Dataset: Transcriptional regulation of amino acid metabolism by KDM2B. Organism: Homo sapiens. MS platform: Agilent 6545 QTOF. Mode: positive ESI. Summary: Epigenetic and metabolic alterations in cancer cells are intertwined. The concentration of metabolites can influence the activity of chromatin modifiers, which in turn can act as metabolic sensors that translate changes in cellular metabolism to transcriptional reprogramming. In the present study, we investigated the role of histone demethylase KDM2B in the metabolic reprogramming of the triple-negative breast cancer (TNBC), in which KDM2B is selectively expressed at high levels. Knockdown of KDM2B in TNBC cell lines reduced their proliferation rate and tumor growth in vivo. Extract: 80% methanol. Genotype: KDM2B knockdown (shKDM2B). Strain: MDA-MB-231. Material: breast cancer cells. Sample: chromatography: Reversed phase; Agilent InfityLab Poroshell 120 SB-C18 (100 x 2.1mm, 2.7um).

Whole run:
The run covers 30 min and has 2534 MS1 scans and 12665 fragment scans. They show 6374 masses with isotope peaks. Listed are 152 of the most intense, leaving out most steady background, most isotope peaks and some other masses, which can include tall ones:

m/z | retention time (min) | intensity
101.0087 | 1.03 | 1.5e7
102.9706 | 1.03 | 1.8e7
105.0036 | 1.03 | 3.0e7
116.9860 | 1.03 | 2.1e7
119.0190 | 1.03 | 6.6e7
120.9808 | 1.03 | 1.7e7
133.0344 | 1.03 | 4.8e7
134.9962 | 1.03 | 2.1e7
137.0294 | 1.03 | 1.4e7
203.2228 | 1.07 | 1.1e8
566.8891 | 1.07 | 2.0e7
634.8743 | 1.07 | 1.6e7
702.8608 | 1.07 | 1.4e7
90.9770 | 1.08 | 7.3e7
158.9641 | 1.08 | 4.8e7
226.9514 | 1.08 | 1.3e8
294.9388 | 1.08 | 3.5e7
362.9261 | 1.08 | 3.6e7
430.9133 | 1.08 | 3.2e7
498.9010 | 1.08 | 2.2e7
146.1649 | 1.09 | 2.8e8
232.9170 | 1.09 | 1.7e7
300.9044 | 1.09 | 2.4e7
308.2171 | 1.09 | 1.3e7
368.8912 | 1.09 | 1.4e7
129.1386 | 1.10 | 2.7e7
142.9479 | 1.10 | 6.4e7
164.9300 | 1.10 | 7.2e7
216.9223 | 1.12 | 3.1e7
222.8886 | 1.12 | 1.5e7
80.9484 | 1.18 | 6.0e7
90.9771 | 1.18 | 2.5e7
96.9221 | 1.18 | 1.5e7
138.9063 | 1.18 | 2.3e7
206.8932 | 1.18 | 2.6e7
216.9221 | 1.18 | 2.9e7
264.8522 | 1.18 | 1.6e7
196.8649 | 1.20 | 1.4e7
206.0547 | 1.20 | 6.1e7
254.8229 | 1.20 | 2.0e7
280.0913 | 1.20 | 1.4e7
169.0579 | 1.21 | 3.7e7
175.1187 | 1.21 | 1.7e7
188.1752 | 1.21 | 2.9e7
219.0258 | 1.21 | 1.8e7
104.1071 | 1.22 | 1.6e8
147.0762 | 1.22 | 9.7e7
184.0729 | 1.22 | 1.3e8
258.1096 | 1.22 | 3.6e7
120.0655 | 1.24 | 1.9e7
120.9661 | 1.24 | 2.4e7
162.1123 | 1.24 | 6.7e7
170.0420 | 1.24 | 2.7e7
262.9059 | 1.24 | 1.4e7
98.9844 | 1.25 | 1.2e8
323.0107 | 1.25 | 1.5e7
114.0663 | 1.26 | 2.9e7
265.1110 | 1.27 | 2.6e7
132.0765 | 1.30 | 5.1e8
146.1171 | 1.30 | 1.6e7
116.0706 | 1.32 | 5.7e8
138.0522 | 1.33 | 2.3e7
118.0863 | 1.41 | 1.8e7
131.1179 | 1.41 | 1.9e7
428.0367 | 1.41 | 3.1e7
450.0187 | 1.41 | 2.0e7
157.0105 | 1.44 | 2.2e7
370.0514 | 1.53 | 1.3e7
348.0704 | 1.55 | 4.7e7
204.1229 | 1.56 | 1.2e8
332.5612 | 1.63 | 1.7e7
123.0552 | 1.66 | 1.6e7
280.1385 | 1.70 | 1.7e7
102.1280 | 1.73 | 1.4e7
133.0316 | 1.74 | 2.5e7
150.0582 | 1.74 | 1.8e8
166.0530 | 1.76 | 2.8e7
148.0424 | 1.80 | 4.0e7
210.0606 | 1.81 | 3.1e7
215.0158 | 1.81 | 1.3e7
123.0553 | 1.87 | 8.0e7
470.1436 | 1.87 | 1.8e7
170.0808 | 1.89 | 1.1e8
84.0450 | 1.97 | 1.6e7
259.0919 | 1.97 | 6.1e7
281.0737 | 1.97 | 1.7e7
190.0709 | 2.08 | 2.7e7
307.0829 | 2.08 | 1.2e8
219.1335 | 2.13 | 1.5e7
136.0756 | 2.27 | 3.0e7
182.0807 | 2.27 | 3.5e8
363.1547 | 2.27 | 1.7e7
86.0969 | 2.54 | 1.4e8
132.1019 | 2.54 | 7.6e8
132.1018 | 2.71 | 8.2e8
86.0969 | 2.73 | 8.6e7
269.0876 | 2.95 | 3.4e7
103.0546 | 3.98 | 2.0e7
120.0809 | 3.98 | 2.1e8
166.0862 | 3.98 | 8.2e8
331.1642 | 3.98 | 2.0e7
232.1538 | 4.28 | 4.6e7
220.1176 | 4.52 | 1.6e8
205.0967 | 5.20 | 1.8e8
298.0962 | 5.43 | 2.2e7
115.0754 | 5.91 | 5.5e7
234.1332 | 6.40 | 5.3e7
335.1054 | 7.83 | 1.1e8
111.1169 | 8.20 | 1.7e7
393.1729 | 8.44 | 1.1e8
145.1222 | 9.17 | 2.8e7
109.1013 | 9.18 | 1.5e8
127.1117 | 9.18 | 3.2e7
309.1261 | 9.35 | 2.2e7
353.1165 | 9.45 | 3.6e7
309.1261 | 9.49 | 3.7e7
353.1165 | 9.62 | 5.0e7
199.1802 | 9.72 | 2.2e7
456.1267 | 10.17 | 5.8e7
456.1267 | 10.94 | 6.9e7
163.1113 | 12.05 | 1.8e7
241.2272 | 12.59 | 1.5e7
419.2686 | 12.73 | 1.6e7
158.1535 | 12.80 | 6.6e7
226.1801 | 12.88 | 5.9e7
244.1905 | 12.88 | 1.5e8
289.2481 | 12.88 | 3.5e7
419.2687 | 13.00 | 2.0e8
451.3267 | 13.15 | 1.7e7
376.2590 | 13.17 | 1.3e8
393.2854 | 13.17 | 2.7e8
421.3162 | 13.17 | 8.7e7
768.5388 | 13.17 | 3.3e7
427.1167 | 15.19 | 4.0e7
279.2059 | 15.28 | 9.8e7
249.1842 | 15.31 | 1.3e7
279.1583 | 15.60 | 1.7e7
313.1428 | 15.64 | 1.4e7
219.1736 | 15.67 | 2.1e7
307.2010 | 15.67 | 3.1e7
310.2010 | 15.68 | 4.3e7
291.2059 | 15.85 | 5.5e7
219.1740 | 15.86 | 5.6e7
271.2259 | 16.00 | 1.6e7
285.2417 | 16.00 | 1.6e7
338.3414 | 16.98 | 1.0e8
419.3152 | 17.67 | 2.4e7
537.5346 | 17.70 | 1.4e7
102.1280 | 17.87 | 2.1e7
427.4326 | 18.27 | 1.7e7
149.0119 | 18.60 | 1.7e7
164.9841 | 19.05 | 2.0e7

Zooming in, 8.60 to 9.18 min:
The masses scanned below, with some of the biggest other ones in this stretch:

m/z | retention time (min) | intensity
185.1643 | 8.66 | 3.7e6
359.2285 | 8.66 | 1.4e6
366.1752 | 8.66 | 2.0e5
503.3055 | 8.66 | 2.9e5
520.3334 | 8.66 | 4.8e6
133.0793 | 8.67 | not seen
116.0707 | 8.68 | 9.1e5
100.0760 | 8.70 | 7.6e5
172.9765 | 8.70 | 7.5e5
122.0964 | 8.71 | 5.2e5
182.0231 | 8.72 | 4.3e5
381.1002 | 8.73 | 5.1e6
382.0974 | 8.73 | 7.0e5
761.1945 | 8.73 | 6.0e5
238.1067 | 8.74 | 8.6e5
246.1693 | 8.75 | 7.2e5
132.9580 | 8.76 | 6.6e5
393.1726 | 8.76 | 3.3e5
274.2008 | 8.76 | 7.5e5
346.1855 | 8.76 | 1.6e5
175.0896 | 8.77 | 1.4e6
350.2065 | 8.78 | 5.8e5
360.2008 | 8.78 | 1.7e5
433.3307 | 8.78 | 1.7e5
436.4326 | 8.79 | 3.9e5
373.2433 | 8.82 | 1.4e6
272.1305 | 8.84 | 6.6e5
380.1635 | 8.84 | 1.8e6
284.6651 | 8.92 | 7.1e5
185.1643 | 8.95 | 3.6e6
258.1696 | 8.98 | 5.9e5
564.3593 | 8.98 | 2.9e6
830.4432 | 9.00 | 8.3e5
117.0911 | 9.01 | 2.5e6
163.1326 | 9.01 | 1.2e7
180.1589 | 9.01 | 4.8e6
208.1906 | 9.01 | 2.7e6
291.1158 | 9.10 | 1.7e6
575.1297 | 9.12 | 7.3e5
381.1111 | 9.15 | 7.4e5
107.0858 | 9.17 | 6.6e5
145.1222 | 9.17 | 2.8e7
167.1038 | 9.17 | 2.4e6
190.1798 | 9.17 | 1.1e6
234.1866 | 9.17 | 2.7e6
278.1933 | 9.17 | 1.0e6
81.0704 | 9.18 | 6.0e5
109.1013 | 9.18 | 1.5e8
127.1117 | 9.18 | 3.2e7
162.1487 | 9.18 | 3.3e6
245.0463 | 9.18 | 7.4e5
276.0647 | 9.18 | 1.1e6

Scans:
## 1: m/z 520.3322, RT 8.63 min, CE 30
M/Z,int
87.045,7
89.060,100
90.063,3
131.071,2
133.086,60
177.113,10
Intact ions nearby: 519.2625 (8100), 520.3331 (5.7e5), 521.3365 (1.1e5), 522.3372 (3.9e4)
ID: [M+NH4]+, C22H46O12, C(COCCO)OCCOCCOCCOCCOCCOCCOCCOCCOCCO, undecaethylene glycol [level 2]. (Organic oxygen compounds > Organooxygen compounds).
Fragment ions: m/z 87.045 C4H7O2+ | m/z 89.060 C4H9O2+ (piece *CCOCCO) | m/z 131.071 C6H11O3+ | m/z 133.086 C6H13O3+ (piece *CCOCCOCCO) | m/z 177.113 C8H17O4+ (piece *CCOCCOCCOCCO)

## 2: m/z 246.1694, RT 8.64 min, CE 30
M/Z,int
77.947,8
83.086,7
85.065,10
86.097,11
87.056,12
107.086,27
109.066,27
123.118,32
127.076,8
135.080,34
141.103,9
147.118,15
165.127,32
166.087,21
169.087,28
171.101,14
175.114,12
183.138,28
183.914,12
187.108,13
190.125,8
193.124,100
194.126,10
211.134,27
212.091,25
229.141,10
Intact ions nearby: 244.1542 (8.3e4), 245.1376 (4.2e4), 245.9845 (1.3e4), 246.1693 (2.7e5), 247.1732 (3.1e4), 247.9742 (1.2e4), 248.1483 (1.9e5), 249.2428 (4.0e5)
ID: Ion formula C12H24NO4+; adduct and structure open.
Fragment ions: m/z 83.086 C6H11+ | m/z 85.065 C5H9O+ | m/z 107.086 C8H11+ | m/z 109.066 C7H9O+ | m/z 123.118 C9H15+ | m/z 127.076 C7H11O2+ | m/z 135.080 C9H11O+ | m/z 147.118 C11H15+ | m/z 165.127 C11H17O+ | m/z 166.087 C9H12NO2+ | m/z 169.087 C9H13O3+ | m/z 183.138 C11H19O2+ (loss of CH5NO2) | m/z 193.124 C12H17O2+ (loss of 2 H2O + NH3) | m/z 211.134 C12H19O3+ (loss of H2O + NH3)

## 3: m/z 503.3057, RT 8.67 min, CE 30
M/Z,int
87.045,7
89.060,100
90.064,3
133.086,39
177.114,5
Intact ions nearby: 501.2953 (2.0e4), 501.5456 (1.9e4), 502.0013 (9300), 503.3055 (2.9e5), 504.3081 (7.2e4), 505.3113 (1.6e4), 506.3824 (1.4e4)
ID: Appears at about the same time as scan 1, and the two masses fit one molecule, C22H46O12, as [M+NH4]+ there and [M+H]+ here. Putatively undecaethylene glycol (C22H46O12, [M+H]+): OCCOCCOCCOCCOCCOCCOCCOCCOCCOCCOCCO. (Organooxygen compounds).
Fragment ions: m/z 87.045 C4H7O2+ | m/z 89.060 C4H9O2+ (piece *CCOCCO) | m/z 133.086 C6H13O3+ (piece *CCOCCOCCO) | m/z 177.114 C8H17O4+ (piece *CCOCCOCCOCCO)

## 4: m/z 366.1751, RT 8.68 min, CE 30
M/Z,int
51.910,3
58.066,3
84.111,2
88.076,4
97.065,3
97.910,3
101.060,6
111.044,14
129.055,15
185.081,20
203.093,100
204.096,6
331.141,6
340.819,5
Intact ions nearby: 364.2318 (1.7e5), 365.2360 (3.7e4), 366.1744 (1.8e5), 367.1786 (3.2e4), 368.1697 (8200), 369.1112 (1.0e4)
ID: Likely formula C15H24O9 ([M+NH4]+, ion C15H28NO9+).
Fragment ions: m/z 101.060 C5H9O2+ | m/z 111.044 C6H7O2+ | m/z 129.055 C6H9O3+ | m/z 185.081 C9H13O4+ | m/z 203.093 C9H15O5+
Possible structures for C15H24O9 [M+NH4]+ (probability): O=C(O)CCCCC(=O)OCC(CO)OC(=O)CCCCC(=O)O (0.30) | O=C(O)CCCCC(=O)OCC(O)COC(=O)CCCCC(=O)O (in silico) (0.10) | something else (0.60)

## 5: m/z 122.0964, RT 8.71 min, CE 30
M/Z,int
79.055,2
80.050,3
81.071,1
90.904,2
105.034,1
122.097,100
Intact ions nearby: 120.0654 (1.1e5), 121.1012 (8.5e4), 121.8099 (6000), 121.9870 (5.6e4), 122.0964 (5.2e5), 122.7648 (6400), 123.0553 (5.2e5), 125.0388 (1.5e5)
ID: Ion formula C8H12N+; adduct and structure open.
Fragment ions: m/z 79.055 C6H7+ (loss of C2H5N) | m/z 80.050 C5H6N+ (loss of C3H6) | m/z 81.071 C6H9+ (loss of C2H3N) | m/z 122.097 precursor

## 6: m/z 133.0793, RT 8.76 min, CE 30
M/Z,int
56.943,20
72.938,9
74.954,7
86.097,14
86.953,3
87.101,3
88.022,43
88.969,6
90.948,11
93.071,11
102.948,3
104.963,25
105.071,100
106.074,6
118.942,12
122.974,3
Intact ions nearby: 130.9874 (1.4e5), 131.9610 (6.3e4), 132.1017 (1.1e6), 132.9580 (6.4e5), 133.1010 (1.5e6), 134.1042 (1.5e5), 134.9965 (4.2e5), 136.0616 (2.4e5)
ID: Ion formula probably C5H13N2S+. Much of the strong signal is not assigned to this ion.

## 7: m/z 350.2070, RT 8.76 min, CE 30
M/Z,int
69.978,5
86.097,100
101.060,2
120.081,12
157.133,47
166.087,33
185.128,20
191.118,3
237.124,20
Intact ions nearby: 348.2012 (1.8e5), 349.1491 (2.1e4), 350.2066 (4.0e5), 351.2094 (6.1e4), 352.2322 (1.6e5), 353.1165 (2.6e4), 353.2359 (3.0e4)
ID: Likely Ile-Ala-Phe, CCC(C)C(N)C(=O)NC(C)C(=O)NC(Cc1ccccc1)C(=O)O or a close isomer (C18H27N3O4, [M+H]+). Likely class: Polypeptides.
Fragment ions: m/z 86.097 C5H12N+ | m/z 120.081 C8H10N+ | m/z 157.133 C8H17N2O+ | m/z 166.087 C9H12NO2+ | m/z 185.128 C9H17N2O2+ | m/z 237.124 C12H17N2O3+

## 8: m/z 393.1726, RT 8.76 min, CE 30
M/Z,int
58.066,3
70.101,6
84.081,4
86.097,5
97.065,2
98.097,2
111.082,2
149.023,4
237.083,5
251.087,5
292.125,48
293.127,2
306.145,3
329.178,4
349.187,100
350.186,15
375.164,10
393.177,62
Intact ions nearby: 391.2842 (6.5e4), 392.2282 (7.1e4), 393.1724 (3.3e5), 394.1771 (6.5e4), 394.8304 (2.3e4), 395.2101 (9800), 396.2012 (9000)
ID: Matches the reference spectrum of Sparfloxacin. Formula C19H22F2N4O3, ion [M+H]+, structure O=C(O)c1cn(C2CC2)c2c(F)c(N3CC(C)NC(C)C3)c(F)c(N)c2c1=O. Class: Organoheterocyclic compounds > Quinolines and derivatives.
Fragment ions: m/z 58.066 C3H8N+ | m/z 84.081 C5H10N+ | m/z 98.097 C6H12N+ | m/z 251.087 C17H12FO+ | m/z 292.125 C18H15FN3+ | m/z 329.178 C18H22FN4O+ (loss of CHFO2) | m/z 375.164 C19H21F2N4O2+ (loss of H2O) | m/z 393.177 precursor

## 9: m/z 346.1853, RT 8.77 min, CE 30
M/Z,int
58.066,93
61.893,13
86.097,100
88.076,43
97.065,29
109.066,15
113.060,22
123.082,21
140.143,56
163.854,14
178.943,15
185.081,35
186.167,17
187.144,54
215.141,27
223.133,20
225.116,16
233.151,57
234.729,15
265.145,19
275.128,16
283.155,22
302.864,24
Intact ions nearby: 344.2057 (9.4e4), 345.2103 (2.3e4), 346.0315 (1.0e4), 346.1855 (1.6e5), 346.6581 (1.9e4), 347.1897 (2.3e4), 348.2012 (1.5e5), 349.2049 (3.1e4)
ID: Ion formula C16H28NO7+; adduct and structure open. A better scan would help confirm this.
Fragment ions: m/z 97.065 C6H9O+ | m/z 109.066 C7H9O+ | m/z 113.060 C6H9O2+ | m/z 123.082 C8H11O+ | m/z 185.081 C9H13O4+ | m/z 223.133 C13H19O3+ | m/z 225.116 C15H15NO+• | m/z 283.155 C15H23O5+ (loss of CH5NO2)

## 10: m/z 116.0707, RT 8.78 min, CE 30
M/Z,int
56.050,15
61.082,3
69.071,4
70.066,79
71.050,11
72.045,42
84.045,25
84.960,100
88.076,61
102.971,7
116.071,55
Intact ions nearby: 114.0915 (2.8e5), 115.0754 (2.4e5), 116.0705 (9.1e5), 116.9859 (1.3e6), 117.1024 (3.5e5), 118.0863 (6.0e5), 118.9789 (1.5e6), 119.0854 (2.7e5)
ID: Likely formula C5H9NO2 ([M+H]+, ion C5H10NO2+).
Fragment ions: m/z 56.050 C3H6N+ (loss of C2H4O2) | m/z 70.066 C4H8N+ (loss of CH2O2) | m/z 71.050 C4H7O+ (loss of CH3NO) | m/z 72.045 C3H6NO+ (loss of C2H4O) | m/z 84.045 C4H6NO+ (loss of CH4O) | m/z 88.076 C4H10NO+ (loss of CO) | m/z 116.071 precursor

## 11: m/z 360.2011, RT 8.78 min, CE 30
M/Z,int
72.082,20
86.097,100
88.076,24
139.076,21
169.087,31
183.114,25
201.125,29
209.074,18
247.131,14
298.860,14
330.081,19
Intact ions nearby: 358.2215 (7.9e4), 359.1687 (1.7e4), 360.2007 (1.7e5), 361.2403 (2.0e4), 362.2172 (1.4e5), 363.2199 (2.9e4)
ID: Ion formula probably C17H30NO7+. A better scan would help confirm this.
Fragment ions: m/z 72.082 C4H10N+ | m/z 86.097 C5H12N+ | m/z 88.076 C4H10NO+ | m/z 139.076 C8H11O2+ | m/z 169.087 C9H13O3+

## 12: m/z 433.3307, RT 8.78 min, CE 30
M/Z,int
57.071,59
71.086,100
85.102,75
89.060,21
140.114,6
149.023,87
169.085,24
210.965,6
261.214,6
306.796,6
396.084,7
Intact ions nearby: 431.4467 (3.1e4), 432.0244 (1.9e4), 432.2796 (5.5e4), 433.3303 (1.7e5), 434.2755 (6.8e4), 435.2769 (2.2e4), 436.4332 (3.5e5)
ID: Ion formula probably C27H45O4+. The call may need more than this one scan.
Fragment ions: m/z 57.071 C4H9+ | m/z 71.086 C5H11+ | m/z 85.102 C6H13+ | m/z 149.023 C8H5O3+

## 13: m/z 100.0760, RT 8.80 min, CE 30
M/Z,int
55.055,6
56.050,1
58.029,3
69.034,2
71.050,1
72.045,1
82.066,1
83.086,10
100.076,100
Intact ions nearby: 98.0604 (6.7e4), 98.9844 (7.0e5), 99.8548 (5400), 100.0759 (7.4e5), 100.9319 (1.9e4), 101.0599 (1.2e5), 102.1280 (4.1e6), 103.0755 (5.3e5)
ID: Ion formula probably C5H10NO+.
Fragment ions: m/z 55.055 C4H7+ (loss of CH3NO) | m/z 56.050 C3H6N+ (loss of C2H4O) | m/z 58.029 C2H4NO+ (loss of C3H6) | m/z 69.034 C4H5O+ (loss of CH5N) | m/z 71.050 C4H7O+ (loss of CH3N) | m/z 72.045 C3H6NO+ (loss of C2H4) | m/z 82.066 C5H8N+ (loss of H2O) | m/z 100.076 precursor

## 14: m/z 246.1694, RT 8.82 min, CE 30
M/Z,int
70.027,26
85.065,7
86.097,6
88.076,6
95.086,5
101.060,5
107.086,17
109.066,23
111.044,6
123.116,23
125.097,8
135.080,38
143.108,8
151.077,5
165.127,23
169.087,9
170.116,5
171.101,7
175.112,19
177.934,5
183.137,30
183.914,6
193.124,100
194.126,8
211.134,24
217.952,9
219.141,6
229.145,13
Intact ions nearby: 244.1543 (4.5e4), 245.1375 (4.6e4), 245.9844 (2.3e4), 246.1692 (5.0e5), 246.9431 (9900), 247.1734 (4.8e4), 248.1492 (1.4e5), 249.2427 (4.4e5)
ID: Likely formula C12H20O4 ([M+NH4]+, ion C12H24NO4+).
Fragment ions: m/z 85.065 C5H9O+ | m/z 95.086 C7H11+ | m/z 101.060 C5H9O2+ | m/z 107.086 C8H11+ | m/z 109.066 C7H9O+ | m/z 111.044 C6H7O2+ | m/z 125.097 C8H13O+ | m/z 135.080 C9H11O+ | m/z 143.108 C8H15O2+ | m/z 151.077 C9H11O2+ | m/z 165.127 C11H17O+ | m/z 169.087 C9H13O3+ | m/z 175.112 C12H15O+ | m/z 193.124 C12H17O2+ (loss of 2 H2O + NH3) | m/z 211.134 C12H19O3+ (loss of H2O + NH3) | m/z 229.145 C12H21O4+ (loss of NH3)
Possible structures for C12H20O4 [M+NH4]+ (probability): 4-hydroxy-3,5-dimethyl-6-[(2S)-4-oxopentan-2-yl]oxan-2-one, CC(=O)CC(C)C1OC(=O)C(C)C(O)C1C (0.15) | something else (0.85)

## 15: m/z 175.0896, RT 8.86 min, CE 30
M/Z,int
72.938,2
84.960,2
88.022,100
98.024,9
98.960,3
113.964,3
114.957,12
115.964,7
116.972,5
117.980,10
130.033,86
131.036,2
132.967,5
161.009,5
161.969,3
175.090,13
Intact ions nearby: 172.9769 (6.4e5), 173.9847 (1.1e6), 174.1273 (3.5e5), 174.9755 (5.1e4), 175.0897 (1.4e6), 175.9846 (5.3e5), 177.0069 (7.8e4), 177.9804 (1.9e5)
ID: Likely formula C7H14N2OS ([M+H]+, ion C7H15N2OS+).
Fragment ions: m/z 88.022 C3H6NS+ (loss of C4H9NO) | m/z 130.033 C5H8NOS+ (loss of C2H7N) | m/z 175.090 precursor
Possible structures for C7H14N2OS [M+H]+ (probability): N,N-dimethylmorpholine-4-carbothioamide, CN(C)C(=S)N1CCOCC1 (0.37) | something else (0.63)

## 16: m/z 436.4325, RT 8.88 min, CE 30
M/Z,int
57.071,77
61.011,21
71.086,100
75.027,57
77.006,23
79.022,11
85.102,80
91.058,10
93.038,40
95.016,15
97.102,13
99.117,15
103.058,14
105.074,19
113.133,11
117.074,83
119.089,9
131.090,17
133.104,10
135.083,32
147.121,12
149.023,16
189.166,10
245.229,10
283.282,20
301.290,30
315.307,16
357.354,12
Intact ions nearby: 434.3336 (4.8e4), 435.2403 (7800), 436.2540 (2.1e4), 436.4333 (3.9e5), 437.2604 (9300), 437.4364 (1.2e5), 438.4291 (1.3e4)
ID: Fragments with one fitting formula: 113.133 C8H17+, 99.117 C7H15+, 97.102 C7H13+, 85.102 C6H13+, 71.086 C5H11+.

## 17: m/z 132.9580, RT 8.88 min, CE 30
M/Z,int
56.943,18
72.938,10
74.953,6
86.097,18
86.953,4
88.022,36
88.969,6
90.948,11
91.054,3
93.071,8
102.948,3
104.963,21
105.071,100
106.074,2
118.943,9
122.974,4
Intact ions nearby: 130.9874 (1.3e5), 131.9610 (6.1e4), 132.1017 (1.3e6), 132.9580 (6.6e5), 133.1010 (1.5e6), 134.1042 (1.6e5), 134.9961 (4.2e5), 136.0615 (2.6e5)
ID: Unknown. The spectrum may be mixed.

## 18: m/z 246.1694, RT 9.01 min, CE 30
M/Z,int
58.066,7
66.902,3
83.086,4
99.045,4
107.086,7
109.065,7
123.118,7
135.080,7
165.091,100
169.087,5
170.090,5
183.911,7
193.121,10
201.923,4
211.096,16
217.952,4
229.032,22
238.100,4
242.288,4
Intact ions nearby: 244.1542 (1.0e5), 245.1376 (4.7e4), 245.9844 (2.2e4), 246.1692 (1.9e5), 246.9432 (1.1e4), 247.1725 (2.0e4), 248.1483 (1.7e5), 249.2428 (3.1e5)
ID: Ion formula probably C12H24NO4+.
Fragment ions: m/z 99.045 C5H7O2+ | m/z 107.086 C8H11+ | m/z 109.065 C7H9O+ | m/z 123.118 C9H15+ | m/z 135.080 C9H11O+ | m/z 165.091 C10H13O2+ | m/z 169.087 C9H13O3+

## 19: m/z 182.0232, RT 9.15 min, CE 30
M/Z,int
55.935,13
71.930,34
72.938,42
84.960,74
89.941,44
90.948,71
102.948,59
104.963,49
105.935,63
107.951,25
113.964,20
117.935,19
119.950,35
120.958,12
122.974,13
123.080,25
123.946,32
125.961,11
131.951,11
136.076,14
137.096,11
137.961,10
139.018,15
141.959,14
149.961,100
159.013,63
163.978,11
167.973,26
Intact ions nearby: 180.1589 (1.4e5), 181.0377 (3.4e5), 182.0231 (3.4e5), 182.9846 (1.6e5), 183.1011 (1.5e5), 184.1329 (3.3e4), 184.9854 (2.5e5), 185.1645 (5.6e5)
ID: Reads as inorganic or metal-containing ion.

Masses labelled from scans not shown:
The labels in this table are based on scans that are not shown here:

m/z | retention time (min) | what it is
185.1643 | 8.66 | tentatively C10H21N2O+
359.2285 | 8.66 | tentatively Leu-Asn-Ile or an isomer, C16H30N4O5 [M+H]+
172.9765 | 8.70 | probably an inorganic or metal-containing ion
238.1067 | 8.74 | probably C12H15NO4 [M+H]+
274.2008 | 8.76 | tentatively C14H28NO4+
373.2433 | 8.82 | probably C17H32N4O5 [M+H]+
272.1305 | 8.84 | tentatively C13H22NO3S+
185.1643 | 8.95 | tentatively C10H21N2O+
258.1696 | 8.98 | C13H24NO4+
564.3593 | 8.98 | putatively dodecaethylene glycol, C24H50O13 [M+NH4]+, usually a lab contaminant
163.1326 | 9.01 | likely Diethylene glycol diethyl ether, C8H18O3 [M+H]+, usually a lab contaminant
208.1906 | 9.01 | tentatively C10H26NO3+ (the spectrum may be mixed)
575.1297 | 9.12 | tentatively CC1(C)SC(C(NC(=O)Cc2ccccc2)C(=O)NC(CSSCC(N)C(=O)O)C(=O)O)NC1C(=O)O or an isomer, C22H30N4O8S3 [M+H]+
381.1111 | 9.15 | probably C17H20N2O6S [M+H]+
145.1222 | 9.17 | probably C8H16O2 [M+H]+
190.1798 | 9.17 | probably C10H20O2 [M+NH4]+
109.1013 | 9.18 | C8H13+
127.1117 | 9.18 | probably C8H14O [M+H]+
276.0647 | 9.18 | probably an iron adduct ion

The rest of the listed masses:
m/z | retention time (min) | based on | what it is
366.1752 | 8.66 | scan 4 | probably C15H24O9 [M+NH4]+
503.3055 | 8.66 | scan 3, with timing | probably [M+H]+ of the molecule that gives 520.3334 (putatively undecaethylene glycol), usually a lab contaminant
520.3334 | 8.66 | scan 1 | putatively undecaethylene glycol, C22H46O12 [M+NH4]+, usually a lab contaminant
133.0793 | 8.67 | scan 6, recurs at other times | tentatively C5H13N2S+ (the spectrum may be mixed) (not in the survey scan, so doubtful) (perhaps background, or a peak's tail)
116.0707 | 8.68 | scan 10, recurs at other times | probably C5H9NO2 [M+H]+ (perhaps background, or a peak's tail)
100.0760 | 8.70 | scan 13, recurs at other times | tentatively C5H10NO+ (perhaps background, or a peak's tail)
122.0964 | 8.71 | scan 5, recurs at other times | C8H12N+ (perhaps background, or a peak's tail)
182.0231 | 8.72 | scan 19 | probably an inorganic or metal-containing ion
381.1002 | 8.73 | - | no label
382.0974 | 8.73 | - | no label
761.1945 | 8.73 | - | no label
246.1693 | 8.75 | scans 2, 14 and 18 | probably C12H20O4 [M+NH4]+
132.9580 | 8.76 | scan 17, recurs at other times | no label (perhaps background, or a peak's tail)
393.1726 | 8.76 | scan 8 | putatively Sparfloxacin, C19H22F2N4O3 [M+H]+
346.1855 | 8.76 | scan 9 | probably C16H28NO7+
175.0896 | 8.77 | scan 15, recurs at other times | probably C7H14N2OS [M+H]+ (perhaps background, or a peak's tail)
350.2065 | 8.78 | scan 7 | likely Ile-Ala-Phe or an isomer, C18H27N3O4 [M+H]+
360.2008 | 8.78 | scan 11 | tentatively C17H30NO7+
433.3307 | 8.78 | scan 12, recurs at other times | tentatively C27H45O4+ (perhaps background, or a peak's tail)
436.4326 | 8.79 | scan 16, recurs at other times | no label (perhaps background, or a peak's tail)
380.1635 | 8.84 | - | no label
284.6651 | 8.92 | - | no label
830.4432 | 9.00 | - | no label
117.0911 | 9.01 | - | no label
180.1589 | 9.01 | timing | probably [M+NH4]+ of the molecule that gives 163.1326 (likely Diethylene glycol diethyl ether), usually a lab contaminant
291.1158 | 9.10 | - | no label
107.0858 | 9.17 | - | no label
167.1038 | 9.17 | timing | probably [M+Na]+ of the molecule that gives 145.1222 (C8H16O2)
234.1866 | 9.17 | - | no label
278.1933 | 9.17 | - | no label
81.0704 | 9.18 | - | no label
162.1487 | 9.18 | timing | probably [M+NH4]+ of the molecule that gives 145.1222 (C8H16O2)
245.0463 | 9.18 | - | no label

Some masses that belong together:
- At 8.66 min, 2 masses probably come from one molecule, putatively undecaethylene glycol (C22H46O12), usually a lab contaminant: 520.3334 [M+NH4]+ and 503.3055 [M+H]+.
- At 9.01 min, 2 masses probably come from one molecule, likely Diethylene glycol diethyl ether (C8H18O3), usually a lab contaminant: 163.1326 [M+H]+ and 180.1589 [M+NH4]+.
- At 9.17 min, 3 masses probably come from one molecule, C8H16O2: 145.1222 [M+H]+, 167.1038 [M+Na]+ and 162.1487 [M+NH4]+.